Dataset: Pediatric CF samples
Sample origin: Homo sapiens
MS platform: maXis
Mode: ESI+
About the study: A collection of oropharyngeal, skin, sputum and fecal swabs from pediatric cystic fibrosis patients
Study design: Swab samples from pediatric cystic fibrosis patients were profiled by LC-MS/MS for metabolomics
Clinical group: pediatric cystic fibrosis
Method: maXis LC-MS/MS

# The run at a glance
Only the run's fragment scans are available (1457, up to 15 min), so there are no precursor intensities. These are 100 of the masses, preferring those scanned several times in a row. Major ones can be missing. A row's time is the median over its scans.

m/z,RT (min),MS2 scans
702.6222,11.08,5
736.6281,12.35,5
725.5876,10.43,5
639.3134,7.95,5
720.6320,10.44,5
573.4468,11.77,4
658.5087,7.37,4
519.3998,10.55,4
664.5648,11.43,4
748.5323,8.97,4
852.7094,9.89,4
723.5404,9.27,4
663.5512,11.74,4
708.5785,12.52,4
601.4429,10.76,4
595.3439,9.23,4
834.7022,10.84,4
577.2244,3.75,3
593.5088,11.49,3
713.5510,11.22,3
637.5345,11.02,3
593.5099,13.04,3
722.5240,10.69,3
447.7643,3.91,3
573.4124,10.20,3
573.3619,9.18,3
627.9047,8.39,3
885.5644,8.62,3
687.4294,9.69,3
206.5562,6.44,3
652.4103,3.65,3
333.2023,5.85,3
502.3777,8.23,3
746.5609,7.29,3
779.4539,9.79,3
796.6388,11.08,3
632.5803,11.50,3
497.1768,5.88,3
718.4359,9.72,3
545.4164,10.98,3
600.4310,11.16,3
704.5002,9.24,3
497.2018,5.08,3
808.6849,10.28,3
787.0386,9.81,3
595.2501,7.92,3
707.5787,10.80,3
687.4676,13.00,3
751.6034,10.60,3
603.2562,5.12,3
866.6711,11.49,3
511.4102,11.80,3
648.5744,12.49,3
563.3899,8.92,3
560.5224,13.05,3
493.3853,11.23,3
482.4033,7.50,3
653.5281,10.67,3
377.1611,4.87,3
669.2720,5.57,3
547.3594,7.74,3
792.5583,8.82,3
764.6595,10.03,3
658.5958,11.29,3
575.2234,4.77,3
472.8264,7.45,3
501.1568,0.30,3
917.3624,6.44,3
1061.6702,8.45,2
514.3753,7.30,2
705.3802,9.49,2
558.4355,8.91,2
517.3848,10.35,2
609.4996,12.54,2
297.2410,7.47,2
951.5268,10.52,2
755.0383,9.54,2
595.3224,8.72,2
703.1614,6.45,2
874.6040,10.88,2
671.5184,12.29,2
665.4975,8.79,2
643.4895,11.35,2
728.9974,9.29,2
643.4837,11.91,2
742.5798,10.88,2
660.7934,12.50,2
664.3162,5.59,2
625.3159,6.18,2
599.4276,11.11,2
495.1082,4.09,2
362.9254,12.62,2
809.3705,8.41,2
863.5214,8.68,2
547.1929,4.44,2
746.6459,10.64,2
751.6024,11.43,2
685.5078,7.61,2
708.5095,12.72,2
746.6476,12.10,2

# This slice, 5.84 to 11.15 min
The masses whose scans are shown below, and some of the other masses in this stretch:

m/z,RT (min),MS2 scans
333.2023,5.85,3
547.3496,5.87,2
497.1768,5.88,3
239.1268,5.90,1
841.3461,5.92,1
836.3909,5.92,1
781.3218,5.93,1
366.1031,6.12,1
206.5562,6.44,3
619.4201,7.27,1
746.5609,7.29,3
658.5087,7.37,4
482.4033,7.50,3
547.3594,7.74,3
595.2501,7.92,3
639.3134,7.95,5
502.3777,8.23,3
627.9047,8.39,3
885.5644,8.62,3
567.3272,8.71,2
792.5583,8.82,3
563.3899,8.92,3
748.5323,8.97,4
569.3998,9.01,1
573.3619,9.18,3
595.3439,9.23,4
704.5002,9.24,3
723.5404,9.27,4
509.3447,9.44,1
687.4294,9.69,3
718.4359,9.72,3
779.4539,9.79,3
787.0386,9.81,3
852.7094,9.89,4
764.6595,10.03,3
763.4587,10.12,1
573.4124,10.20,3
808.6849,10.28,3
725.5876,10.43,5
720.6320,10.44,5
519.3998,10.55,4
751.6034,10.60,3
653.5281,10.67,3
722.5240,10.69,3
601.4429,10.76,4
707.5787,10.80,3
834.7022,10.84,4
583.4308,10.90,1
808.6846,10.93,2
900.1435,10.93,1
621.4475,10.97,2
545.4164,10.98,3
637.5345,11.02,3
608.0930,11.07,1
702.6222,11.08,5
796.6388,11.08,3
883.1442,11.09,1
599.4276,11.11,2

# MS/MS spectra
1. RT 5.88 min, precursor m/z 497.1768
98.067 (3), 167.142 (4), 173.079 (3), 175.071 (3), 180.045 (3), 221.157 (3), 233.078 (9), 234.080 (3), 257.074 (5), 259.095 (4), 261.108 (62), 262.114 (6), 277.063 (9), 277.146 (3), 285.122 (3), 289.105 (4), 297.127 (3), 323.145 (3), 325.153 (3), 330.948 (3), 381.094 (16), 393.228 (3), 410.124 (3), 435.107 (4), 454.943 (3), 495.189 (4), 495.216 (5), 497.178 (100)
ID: Ion formula probably C25H30NaO9+. Confidence 0.81.

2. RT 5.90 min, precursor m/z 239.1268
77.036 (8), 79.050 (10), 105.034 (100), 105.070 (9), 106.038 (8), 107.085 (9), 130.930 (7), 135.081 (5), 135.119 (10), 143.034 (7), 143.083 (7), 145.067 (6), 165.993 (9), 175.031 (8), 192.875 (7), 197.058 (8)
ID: Ion C13H19O4+, likely [M+H]+ of C13H18O4; structure open. Confidence 0.72.

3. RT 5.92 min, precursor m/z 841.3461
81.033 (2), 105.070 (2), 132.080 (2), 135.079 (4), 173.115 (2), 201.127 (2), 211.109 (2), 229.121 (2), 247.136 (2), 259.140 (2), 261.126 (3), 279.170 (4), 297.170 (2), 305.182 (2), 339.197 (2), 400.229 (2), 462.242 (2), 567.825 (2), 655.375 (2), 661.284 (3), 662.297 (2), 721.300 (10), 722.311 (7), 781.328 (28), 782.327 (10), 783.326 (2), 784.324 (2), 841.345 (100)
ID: Ion formula probably C38H58NaO19+. This scan alone may not settle the call. Confidence 0.78.

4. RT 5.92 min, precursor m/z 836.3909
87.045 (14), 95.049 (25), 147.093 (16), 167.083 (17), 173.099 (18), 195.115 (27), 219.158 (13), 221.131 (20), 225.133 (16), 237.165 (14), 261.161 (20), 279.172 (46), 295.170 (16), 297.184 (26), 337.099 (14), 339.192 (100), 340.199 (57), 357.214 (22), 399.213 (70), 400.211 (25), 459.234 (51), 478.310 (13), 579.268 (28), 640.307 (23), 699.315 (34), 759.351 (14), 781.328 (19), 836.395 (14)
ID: Ion formula probably C38H62NO19+. This ion alone may not settle the call.

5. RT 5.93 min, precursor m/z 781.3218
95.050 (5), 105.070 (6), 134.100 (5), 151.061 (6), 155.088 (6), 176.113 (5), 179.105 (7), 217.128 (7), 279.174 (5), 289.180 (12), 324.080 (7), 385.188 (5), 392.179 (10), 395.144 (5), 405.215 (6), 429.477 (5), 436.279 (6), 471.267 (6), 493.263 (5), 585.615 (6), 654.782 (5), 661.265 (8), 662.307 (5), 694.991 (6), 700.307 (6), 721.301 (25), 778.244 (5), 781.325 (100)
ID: Ion formula probably C36H54NaO17+. This scan alone may not settle the call.

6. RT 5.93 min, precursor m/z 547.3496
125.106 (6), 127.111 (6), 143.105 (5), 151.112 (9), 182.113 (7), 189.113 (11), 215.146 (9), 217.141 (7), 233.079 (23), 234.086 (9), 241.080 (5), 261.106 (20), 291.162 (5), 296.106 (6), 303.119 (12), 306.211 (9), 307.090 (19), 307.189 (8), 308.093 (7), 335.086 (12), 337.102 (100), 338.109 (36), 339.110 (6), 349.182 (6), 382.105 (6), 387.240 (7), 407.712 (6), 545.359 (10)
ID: Low-mass fragments fit 127.111 C8H15O+, 125.106 C7H13N2+.

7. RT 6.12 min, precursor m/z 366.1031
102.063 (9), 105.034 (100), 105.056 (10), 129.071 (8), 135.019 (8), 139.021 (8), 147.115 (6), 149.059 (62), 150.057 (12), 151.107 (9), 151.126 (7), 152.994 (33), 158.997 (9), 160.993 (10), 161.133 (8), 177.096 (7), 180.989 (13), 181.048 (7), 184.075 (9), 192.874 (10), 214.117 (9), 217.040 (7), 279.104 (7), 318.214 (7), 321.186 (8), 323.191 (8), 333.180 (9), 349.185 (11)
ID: Low-mass fragments fit 161.133 C12H17+, 151.107 C5H15N2O3+.

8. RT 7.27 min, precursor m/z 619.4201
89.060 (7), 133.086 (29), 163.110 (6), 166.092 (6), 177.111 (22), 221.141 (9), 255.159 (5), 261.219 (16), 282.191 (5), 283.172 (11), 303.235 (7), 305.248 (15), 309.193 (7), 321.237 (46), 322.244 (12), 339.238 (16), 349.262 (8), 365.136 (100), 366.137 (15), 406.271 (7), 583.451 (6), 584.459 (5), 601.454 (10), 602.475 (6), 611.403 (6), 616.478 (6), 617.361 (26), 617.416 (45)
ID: Low-mass fragments fit 133.086 C6H13O3+, 89.060 C4H9O2+. Often a marker: 133.086 (polyethylene glycol unit); isomers are possible.

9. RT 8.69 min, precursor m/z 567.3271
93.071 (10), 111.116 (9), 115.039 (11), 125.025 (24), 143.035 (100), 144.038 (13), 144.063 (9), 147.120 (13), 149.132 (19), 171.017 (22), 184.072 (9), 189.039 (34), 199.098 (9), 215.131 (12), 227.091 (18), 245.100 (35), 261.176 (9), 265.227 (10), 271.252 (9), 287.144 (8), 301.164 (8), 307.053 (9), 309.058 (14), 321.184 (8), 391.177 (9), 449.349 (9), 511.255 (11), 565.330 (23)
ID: Low-mass fragments fit 149.132 C11H17+, 115.039 C5H7O3+, 111.116 C8H15+.

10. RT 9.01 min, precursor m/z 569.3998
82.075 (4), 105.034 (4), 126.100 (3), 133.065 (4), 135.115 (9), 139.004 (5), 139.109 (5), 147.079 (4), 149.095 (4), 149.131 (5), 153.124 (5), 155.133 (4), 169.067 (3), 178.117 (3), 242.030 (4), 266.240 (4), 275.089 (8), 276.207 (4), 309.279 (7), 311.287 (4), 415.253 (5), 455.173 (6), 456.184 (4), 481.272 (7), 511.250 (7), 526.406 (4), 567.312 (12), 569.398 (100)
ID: Ion formula probably C30H58NaO8+. This ion alone may not settle the call.

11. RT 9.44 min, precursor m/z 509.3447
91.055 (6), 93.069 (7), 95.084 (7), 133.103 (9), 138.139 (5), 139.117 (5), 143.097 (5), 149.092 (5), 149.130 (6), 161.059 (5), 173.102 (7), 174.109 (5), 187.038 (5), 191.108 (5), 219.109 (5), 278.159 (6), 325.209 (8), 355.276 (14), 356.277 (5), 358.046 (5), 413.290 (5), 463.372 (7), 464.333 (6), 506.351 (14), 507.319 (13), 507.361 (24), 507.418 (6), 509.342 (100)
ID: Low-mass fragments fit 149.092 C5H13N2O3+, 93.069 C7H9+, 91.055 C7H7+. Often a marker: 91.055 (benzyl or tropylium); isomers are possible.

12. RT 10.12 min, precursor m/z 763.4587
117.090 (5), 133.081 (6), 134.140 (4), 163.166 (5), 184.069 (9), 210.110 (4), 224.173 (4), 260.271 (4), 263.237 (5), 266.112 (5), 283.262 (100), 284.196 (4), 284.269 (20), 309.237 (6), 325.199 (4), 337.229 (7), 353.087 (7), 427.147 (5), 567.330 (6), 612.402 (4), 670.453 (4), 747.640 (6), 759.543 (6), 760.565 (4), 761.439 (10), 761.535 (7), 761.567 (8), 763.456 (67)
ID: Ion formula probably C40H68NaO12+. Confidence 0.83.

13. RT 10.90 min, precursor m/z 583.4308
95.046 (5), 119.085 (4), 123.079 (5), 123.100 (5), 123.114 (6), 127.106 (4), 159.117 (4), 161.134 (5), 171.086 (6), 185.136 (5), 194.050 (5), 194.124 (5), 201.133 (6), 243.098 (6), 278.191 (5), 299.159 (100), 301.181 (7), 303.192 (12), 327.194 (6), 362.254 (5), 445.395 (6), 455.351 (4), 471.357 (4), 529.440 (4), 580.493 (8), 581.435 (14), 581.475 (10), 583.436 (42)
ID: Ion formula probably C37H59O5+. This scan alone may not settle the call. Some main peaks are unassigned, so the spectrum may be mixed.

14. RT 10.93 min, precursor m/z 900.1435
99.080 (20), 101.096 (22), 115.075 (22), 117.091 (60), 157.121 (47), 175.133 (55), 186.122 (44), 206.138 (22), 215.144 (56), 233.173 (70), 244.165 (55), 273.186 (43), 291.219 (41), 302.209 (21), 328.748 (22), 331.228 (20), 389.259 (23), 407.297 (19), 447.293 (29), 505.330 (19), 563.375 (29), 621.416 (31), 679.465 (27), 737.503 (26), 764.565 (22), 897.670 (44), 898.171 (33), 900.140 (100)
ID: Low-mass fragments fit 115.075 C6H11O2+, 101.096 C6H13O+.

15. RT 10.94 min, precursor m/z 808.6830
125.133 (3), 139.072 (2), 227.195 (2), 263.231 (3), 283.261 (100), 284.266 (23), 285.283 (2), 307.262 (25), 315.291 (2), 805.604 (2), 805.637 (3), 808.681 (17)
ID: [M+NH4]+ of C45H90O10; probably CCCCCCCCCCCCCCCC(=O)OCCOCCOCCOCCOCCOCCOCCOCCOCCCCCCCCCCCCC or a near isomer. Confidence 0.71.

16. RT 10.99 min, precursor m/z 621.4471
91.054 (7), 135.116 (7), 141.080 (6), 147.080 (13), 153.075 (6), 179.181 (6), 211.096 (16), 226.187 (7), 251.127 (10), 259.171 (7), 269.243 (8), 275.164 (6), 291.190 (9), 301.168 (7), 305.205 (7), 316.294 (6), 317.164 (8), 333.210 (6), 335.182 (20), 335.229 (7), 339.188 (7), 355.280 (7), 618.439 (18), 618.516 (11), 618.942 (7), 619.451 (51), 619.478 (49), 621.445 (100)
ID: Ion formula probably C38H62NaO5+. This ion alone may not settle the call.

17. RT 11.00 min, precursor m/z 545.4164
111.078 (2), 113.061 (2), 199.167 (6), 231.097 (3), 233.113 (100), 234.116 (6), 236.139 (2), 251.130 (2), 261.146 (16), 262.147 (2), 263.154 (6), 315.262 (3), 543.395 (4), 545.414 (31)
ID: Ion formula probably C32H58NaO5+. This scan alone may not settle the call.

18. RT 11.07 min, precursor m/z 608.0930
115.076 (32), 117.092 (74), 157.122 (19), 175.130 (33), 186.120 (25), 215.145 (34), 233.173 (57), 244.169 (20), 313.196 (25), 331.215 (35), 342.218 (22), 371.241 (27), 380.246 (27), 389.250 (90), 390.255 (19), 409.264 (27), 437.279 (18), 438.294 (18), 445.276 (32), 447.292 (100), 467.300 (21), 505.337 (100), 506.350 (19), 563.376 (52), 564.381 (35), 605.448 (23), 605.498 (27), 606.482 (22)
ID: Low-mass fragments fit 157.122 C9H17O2+, 117.092 C6H13O2+, 115.076 C6H11O2+.

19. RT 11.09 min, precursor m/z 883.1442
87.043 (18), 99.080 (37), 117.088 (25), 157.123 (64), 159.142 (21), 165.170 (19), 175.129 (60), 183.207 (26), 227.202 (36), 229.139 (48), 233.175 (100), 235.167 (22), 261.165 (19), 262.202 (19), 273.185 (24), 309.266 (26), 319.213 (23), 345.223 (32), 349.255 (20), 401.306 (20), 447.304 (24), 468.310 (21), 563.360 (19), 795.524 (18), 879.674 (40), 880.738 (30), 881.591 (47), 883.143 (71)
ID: Low-mass fragments fit 99.080 C6H11O+, 87.043 C4H7O2+.

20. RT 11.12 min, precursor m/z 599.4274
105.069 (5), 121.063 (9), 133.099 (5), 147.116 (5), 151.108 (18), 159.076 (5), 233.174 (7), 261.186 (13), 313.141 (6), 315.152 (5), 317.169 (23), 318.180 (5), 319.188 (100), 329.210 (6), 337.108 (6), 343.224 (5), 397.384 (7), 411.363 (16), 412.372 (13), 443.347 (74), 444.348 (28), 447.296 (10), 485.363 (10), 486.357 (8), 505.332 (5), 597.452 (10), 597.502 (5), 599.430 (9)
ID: Ion formula probably C37H59O6+. This scan alone may not settle the call.

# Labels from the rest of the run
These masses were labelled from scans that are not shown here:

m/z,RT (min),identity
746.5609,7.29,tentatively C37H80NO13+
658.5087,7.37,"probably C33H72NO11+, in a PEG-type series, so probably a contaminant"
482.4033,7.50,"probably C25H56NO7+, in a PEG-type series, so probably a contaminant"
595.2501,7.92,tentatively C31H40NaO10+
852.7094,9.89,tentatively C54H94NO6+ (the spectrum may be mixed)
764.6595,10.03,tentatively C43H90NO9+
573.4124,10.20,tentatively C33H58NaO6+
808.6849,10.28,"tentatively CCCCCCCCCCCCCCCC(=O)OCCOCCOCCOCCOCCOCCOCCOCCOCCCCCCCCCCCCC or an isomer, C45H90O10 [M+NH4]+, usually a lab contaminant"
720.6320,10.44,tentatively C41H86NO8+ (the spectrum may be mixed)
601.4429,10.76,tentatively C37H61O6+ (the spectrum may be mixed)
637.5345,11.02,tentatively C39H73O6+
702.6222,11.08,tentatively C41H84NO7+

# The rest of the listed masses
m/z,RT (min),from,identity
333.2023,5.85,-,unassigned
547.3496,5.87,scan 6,unassigned
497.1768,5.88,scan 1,tentatively C25H30NaO9+
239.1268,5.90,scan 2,probably C13H18O4 [M+H]+
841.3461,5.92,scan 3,tentatively C38H58NaO19+
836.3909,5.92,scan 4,tentatively C38H62NO19+
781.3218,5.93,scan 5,tentatively C36H54NaO17+
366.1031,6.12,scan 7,unassigned
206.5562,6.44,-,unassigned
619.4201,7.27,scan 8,unassigned
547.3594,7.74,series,"probably a PEG-type polymer or detergent, one of a series with steps of C2H4O"
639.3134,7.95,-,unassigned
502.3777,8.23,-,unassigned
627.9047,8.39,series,"probably a PEG-type polymer or detergent, one of a series with steps of C2H4O"
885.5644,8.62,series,"probably a PEG-type polymer or detergent, one of a series with steps of C2H4O"
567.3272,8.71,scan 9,unassigned
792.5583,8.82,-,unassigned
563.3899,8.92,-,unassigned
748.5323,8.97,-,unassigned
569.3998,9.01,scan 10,tentatively C30H58NaO8+
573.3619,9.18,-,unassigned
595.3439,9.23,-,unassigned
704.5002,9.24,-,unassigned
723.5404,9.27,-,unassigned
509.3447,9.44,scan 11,unassigned
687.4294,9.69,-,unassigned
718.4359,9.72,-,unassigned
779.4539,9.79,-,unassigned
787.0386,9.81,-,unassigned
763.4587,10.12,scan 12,tentatively C40H68NaO12+
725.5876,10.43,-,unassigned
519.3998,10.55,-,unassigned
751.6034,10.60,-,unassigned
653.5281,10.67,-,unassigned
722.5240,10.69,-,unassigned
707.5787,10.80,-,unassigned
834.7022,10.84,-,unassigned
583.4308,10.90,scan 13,tentatively C37H59O5+ (the spectrum may be mixed)
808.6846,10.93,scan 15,"likely CCCCCCCCCCCCCCCC(=O)OCCOCCOCCOCCOCCOCCOCCOCCOCCCCCCCCCCCCC or an isomer, C45H90O10 [M+NH4]+, usually a lab contaminant"
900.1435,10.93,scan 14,unassigned
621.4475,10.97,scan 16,tentatively C38H62NaO5+
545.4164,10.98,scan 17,tentatively C32H58NaO5+
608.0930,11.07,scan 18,unassigned
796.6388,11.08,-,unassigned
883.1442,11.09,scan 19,unassigned
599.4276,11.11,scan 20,tentatively C37H59O6+